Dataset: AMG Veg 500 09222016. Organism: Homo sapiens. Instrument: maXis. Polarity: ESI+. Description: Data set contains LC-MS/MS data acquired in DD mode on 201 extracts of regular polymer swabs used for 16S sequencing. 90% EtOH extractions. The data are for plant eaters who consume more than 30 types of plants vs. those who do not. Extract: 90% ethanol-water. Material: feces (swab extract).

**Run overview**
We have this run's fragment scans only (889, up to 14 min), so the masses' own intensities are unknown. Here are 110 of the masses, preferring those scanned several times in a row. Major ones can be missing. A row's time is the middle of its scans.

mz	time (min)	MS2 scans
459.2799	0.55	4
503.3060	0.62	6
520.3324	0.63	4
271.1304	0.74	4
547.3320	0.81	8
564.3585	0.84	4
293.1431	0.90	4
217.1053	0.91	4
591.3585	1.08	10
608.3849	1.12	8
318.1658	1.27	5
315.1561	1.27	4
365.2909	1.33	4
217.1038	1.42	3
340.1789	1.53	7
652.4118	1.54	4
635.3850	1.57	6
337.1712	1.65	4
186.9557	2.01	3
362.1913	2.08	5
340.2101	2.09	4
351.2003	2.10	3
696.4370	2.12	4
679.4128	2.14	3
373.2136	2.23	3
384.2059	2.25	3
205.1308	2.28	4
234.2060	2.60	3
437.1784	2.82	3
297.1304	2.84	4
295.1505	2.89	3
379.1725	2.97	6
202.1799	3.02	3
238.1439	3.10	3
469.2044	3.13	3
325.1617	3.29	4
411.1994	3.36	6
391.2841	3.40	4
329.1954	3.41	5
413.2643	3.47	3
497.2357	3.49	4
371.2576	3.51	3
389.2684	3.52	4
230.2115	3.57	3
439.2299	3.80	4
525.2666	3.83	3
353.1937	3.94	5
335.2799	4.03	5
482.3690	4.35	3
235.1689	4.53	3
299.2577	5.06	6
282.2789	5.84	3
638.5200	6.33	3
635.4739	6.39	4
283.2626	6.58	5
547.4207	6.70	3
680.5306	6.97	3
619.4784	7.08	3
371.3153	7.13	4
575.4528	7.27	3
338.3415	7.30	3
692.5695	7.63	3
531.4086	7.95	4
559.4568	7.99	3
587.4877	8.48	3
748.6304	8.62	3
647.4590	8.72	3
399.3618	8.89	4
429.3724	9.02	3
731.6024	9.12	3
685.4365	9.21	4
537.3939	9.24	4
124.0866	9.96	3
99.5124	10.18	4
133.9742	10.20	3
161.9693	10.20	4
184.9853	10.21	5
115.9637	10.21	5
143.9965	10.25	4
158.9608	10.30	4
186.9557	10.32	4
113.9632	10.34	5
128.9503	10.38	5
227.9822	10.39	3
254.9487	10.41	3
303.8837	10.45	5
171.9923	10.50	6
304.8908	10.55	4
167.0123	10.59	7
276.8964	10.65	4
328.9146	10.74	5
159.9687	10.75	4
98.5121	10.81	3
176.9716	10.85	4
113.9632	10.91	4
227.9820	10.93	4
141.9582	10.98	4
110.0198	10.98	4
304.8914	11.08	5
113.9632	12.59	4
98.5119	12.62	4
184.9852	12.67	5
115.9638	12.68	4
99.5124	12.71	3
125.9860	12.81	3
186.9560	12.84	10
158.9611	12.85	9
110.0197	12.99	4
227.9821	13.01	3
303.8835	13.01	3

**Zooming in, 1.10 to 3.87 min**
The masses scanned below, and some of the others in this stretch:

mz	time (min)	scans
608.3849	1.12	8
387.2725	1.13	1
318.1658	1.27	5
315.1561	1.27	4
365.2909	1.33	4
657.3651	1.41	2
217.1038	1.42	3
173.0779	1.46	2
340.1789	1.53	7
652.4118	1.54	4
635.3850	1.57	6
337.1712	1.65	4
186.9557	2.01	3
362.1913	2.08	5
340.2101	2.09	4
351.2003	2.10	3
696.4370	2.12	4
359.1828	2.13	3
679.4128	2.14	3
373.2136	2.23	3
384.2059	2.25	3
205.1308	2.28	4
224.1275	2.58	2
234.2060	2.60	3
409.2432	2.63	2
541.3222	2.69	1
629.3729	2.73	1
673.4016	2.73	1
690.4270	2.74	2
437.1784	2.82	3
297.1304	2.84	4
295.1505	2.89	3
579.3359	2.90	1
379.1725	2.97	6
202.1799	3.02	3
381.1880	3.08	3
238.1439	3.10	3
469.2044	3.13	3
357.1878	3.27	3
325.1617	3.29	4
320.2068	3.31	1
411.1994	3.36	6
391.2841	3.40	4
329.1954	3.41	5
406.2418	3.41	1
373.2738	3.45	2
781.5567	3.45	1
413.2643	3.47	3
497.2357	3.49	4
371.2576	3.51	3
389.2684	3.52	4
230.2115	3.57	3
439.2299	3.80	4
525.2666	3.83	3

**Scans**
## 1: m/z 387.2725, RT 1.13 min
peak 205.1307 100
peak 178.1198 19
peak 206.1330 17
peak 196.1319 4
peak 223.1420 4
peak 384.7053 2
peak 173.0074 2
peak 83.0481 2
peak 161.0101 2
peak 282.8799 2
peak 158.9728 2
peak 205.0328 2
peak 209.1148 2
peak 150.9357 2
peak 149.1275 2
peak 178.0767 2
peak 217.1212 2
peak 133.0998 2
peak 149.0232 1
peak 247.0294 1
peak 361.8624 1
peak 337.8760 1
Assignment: The ion is C20H36N4NaO2+. Estimated probability 0.98.
Peaks:
  205.1307: C10H18N2NaO+
  178.1198: C9H17NNaO+

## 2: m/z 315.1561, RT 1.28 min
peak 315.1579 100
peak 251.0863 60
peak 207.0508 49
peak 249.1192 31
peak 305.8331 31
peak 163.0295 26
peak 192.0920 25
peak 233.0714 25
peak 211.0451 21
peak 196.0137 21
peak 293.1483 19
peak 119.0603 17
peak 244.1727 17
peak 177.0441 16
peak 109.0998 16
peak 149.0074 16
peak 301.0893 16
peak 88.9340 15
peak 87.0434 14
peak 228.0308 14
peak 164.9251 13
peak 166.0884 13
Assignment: No annotation.

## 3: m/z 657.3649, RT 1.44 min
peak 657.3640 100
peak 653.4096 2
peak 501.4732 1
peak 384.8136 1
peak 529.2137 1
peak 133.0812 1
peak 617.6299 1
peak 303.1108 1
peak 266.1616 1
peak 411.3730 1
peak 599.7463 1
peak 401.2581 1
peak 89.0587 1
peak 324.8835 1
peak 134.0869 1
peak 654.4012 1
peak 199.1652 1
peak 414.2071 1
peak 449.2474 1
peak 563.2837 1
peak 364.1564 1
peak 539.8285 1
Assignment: The ion is C28H58NaO15+. Another ion of the same compound would help confirm this.

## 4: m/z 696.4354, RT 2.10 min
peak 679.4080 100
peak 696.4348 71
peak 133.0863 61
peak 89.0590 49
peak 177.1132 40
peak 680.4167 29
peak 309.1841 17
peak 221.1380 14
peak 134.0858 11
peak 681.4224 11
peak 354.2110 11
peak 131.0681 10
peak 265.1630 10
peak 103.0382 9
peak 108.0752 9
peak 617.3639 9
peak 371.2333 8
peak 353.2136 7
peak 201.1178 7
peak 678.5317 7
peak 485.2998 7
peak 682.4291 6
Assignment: The ion is C30H66NO16+. Estimated probability 0.99. Likely class: Organooxygen compounds.
Peaks:
  696.4348: precursor
  679.4080: C30H63O16+ loss of NH3
  354.2110: C15H32NO8+
  353.2136: C16H33O8+
  309.1841: C21H25O2+
  265.1630: C12H25O6+
  221.1380: C10H21O5+
  177.1132: C11H15NO+•
  133.0863: C6H13O3+
  103.0382: C4H7O3+
  89.0590: C4H9O2+

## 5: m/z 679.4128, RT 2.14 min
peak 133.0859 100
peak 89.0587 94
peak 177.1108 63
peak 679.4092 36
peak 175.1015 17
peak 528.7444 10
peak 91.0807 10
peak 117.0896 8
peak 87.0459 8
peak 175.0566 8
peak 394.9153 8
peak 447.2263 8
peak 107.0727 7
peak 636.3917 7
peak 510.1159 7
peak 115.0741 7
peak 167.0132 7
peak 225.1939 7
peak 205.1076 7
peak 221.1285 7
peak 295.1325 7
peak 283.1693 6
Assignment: C30H62O16, seen as [M+H]+; assigned to HO-PEG15-OH, OCCOCCOCCOCCOCCOCCOCCOCCOCCOCCOCCOCCOCCOCCOCCO. Estimated probability 0.90.
Chance of each structure for C30H62O16 [M+H]+:
  HO-PEG15-OH, OCCOCCOCCOCCOCCOCCOCCOCCOCCOCCOCCOCCOCCOCCOCCO, p=0.90
  other, p=0.10
Peaks:
  679.4092: precursor
  295.1325: C19H19O3+
  283.1693: C19H23O2+
  177.1108: C8H17O4+ (piece *CCOCCOCCOCCO)
  133.0859: C6H13O3+ (piece *CCOCCOCCO)
  117.0896: C6H13O2+
  115.0741: C6H11O2+
  89.0587: C4H9O2+ (piece *CCOCCO)

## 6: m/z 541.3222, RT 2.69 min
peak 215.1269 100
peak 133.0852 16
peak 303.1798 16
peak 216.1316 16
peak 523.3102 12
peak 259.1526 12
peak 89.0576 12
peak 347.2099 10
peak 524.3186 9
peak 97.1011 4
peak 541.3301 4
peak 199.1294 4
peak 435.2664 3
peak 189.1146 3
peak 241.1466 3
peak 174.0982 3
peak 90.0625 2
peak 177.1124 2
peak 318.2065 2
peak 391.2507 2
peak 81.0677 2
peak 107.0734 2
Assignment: Ion C25H49O12+, likely [M+H]+ of C25H48O12; structure open. Estimated probability 0.93.
Chance of each structure for C25H48O12 [M+H]+:
  O=C(O)CCCCCCCC(=O)OCCOCCOCCOCCOCCOCCOCCOCCO (in silico), p=0.19
  other, p=0.81
Peaks:
  523.3102: C25H47O11+ loss of H2O
  303.1798: C15H27O6+
  259.1526: C13H23O5+
  215.1269: C11H19O4+
  133.0852: C6H13O3+
  97.1011: C7H13+

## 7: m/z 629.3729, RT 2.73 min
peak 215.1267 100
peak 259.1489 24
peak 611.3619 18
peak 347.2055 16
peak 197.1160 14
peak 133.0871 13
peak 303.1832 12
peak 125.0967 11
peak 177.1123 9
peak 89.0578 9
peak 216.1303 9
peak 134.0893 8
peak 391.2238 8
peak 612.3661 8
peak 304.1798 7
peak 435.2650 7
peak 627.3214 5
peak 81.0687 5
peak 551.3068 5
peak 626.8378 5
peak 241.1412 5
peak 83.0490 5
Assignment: Ion C29H57O14+, likely [M+H]+ of C29H56O14; structure open. Estimated probability 0.94.
Chance of each structure for C29H56O14 [M+H]+:
  O=C(O)CCCCCCCC(=O)OCCOCCOCCOCCOCCOCCOCCOCCOCCOCCO (in silico), p=0.20
  other, p=0.80
Peaks:
  611.3619: C29H55O13+ loss of H2O
  551.3068: C26H47O12+
  347.2055: C17H31O7+
  241.1412: C13H21O4+
  215.1267: C11H19O4+
  197.1160: C11H17O3+
  177.1123: C8H17O4+
  83.0490: C5H7O+
  81.0687: C6H9+

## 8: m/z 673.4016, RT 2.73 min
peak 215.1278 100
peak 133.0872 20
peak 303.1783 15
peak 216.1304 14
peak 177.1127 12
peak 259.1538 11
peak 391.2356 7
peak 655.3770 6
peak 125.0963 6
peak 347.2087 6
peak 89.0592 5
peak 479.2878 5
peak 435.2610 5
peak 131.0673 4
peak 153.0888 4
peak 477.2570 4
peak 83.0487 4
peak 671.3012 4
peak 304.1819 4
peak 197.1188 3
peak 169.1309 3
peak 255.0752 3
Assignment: The ion is C31H61O15+. Another ion of the same compound would help confirm this. Estimated probability 0.92.
Peaks:
  303.1783: C15H27O6+
  259.1538: C13H23O5+
  215.1278: C11H19O4+
  125.0963: C8H13O+
  89.0592: C4H9O2+

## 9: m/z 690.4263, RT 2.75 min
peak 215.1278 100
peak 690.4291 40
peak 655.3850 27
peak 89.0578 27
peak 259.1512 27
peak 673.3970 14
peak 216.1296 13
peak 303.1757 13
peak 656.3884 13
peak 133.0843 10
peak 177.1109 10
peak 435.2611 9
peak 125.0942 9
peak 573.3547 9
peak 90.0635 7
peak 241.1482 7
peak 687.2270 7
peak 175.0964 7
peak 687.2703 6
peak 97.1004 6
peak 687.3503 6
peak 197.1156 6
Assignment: Mass differences fit NH3 to 673.3970, H2O + NH3 to 655.3850.

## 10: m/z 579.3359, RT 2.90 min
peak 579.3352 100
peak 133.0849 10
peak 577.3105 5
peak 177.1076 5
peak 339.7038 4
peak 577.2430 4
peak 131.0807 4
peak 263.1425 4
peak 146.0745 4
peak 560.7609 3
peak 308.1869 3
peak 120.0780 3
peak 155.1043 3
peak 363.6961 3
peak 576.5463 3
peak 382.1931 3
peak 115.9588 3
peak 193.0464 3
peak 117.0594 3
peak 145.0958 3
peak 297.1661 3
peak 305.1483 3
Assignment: Unassigned.

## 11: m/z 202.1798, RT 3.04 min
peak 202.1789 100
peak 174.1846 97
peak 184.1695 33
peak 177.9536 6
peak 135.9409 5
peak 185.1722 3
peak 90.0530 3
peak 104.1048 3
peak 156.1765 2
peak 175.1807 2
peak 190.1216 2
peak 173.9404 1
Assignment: Ion C11H24NO2+, likely [M+H]+ of C11H23NO2; structure open. Estimated probability 0.96.
Chance of each structure for C11H23NO2 [M+H]+:
  CCCCCCCCN(C=O)CCO (in silico), p=0.18
  other, p=0.82
Peaks:
  202.1789: precursor
  184.1695: C11H22NO+ loss of H2O
  174.1846: C10H24NO+ loss of CO

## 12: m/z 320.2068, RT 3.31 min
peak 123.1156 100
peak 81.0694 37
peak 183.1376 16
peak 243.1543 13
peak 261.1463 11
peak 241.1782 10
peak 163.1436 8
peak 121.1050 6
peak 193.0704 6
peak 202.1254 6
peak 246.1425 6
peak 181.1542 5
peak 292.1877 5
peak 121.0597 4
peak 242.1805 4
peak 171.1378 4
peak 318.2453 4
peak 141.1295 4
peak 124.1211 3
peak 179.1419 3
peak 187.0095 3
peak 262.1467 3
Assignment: Ion C15H30NO6+, likely [M+NH4]+ of C15H26O6; structure open. Estimated probability 0.94.
Peaks:
  241.1782: C14H25O3+ loss of CH5NO3
  193.0704: C7H13O6+
  183.1376: C11H19O2+
  171.1378: C10H19O2+
  123.1156: C9H15+
  81.0694: C6H9+

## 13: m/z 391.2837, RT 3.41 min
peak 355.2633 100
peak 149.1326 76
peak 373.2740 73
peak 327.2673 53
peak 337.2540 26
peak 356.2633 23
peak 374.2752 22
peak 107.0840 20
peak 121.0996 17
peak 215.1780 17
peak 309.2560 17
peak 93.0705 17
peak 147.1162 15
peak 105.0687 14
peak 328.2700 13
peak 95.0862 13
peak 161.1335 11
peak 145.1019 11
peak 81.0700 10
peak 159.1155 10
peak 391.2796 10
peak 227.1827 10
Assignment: The ion is C24H39O4+. Estimated probability 1.00. Likely class: Steroids and steroid derivatives.
Peaks:
  391.2796: precursor
  373.2740: C24H37O3+ loss of H2O
  355.2633: C24H35O2+ loss of 2 H2O
  327.2673: C23H35O+ loss of CH2O2 + H2O
  309.2560: C23H33+
  215.1780: C16H23+
  159.1155: C12H15+
  149.1326: C11H17+
  147.1162: C11H15+
  105.0687: C8H9+
  93.0705: C7H9+
  81.0700: C6H9+

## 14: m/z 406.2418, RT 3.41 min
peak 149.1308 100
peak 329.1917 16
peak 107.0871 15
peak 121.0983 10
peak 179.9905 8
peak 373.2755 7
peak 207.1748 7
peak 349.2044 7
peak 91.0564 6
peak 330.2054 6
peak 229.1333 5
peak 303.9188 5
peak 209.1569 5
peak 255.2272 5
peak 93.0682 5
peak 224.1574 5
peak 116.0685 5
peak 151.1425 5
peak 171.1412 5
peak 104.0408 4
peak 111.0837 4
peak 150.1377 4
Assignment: Ion formula probably C19H36NO8+. Another ion of the same compound would help confirm this. Much of the strong signal is not assigned to this ion.

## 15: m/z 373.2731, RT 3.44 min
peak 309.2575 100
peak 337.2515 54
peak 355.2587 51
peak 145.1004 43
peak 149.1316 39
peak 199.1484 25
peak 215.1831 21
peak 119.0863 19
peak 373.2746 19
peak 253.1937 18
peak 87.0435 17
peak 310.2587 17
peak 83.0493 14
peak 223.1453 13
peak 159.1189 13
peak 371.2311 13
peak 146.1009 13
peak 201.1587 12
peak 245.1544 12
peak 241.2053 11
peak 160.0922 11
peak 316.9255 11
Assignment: The ion is C24H37O3+. Estimated probability 1.00. Likely class: Steroids and steroid derivatives.
Peaks:
  373.2746: precursor
  337.2515: C24H33O+ loss of 2 H2O
  309.2575: C23H33+ loss of CH2O2 + H2O
  253.1937: C19H25+
  199.1484: C15H19+
  149.1316: C11H17+
  145.1004: C11H13+
  87.0435: C4H7O2+
  83.0493: C5H7O+

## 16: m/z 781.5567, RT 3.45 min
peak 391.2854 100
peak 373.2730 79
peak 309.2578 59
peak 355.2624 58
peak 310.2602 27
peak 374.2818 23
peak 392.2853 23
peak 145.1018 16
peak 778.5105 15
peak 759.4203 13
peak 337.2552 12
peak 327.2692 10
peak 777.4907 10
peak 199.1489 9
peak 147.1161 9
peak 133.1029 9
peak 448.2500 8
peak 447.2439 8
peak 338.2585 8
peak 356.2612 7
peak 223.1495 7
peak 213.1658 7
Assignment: Unassigned.

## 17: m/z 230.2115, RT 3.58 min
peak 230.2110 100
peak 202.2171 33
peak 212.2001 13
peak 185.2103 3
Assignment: The ion is C13H28NO2+. This scan alone may not settle the call.

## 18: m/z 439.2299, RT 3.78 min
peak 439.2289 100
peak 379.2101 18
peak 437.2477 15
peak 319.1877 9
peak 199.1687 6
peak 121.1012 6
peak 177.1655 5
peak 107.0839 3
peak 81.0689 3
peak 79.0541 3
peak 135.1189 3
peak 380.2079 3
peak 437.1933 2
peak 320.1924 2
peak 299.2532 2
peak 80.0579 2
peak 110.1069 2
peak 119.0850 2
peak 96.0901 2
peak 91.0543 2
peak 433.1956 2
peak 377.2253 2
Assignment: Ion formula probably C21H36NaO8+. This scan alone may not settle the call. Estimated probability 0.82.
Peaks:
  439.2289: precursor
  379.2101: C21H31O6+
  199.1687: C12H23O2+
  121.1012: C9H13+
  119.0850: C9H11+
  91.0543: C7H7+
  81.0689: C6H9+
  79.0541: C6H7+

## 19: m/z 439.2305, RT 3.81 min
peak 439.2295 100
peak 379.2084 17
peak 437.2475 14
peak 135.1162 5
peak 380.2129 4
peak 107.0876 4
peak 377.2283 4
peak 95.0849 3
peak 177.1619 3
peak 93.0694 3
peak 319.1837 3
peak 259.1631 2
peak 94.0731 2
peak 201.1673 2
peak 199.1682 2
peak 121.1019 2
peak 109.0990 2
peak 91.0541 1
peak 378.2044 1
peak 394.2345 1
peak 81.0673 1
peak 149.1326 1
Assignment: Ion formula probably C21H36NaO8+. This scan alone may not settle the call.

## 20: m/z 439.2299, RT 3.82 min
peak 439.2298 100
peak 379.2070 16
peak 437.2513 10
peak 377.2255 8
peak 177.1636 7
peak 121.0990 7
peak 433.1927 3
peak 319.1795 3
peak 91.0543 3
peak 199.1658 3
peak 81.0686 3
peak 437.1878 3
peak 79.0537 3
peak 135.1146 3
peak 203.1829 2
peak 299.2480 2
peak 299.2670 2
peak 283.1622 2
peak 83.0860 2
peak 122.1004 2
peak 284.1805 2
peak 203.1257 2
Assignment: Ion formula probably C21H36NaO8+.

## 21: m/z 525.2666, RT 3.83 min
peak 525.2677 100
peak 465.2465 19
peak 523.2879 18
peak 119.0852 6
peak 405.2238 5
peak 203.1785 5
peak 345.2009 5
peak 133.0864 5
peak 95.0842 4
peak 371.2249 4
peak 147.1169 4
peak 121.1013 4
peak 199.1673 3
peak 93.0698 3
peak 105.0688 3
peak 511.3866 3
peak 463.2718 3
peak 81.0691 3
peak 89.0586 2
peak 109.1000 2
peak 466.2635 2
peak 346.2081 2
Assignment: Mass differences fit C6H12O6 to 345.2009.

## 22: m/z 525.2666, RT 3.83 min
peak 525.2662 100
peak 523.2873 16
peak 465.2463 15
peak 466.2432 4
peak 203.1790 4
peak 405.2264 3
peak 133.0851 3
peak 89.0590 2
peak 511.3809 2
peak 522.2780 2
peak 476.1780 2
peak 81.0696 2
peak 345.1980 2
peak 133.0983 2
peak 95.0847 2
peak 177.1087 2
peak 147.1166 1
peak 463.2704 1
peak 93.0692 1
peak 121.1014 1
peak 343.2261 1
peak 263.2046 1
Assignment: Unknown.

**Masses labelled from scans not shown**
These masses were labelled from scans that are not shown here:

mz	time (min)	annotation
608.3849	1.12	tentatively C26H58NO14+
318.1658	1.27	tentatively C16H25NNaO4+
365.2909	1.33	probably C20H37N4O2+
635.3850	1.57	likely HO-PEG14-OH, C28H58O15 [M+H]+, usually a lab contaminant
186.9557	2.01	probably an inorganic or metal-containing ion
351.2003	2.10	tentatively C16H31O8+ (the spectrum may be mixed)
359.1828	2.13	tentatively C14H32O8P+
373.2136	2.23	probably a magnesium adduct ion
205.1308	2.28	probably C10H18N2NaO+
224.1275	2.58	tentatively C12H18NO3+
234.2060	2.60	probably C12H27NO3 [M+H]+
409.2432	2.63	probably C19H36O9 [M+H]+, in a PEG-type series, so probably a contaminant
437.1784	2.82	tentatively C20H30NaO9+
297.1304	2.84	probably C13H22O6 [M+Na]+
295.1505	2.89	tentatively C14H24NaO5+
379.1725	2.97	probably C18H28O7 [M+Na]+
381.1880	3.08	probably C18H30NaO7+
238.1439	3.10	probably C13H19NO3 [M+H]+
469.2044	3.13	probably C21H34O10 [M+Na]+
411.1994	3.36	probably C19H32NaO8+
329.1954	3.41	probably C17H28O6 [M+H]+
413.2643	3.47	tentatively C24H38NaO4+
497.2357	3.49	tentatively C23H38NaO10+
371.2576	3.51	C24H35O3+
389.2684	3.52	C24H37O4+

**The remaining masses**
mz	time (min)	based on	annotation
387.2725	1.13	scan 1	C20H36N4NaO2+
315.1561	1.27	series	probably a PEG-type polymer or detergent, one of a series with steps of C2H4O
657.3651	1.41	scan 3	probably C28H58NaO15+
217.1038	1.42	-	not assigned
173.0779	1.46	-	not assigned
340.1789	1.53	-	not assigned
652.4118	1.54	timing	probably [M+NH4]+ of the molecule that gives 635.3850 (likely HO-PEG14-OH), usually a lab contaminant
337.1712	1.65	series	probably a PEG-type polymer or detergent, one of a series with steps of C2H4O
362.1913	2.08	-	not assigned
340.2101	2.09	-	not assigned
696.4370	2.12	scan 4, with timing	probably [M+NH4]+ of the molecule that gives 679.4128 (HO-PEG15-OH), usually a lab contaminant
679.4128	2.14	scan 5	HO-PEG15-OH, C30H62O16 [M+H]+, usually a lab contaminant
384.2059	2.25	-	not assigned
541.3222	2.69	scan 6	probably C25H48O12 [M+H]+, in a PEG-type series, so probably a contaminant
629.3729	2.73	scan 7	probably C29H56O14 [M+H]+
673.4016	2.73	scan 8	probably C31H61O15+
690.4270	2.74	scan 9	not assigned
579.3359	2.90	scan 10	not assigned
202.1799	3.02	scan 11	probably C11H23NO2 [M+H]+
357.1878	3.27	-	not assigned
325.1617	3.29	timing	probably [M+Na]+ of the molecule that gives 320.2068 (C15H26O6)
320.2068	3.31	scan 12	probably C15H26O6 [M+NH4]+
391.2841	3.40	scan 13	C24H39O4+
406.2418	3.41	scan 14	tentatively C19H36NO8+ (the spectrum may be mixed)
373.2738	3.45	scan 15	C24H37O3+
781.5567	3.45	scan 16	not assigned
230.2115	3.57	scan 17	probably C13H28NO2+
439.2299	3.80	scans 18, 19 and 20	tentatively C21H36NaO8+
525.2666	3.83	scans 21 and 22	not assigned

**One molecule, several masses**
- At 1.57 min, 2 masses probably come from one molecule, likely HO-PEG14-OH (C28H58O15), usually a lab contaminant: 635.3850 [M+H]+ and 652.4118 [M+NH4]+.
- At 2.14 min, 2 masses probably come from one molecule, HO-PEG15-OH (C30H62O16), usually a lab contaminant: 679.4128 [M+H]+ and 696.4370 [M+NH4]+.
- At 3.31 min, 2 masses probably come from one molecule, C15H26O6: 320.2068 [M+NH4]+ and 325.1617 [M+Na]+.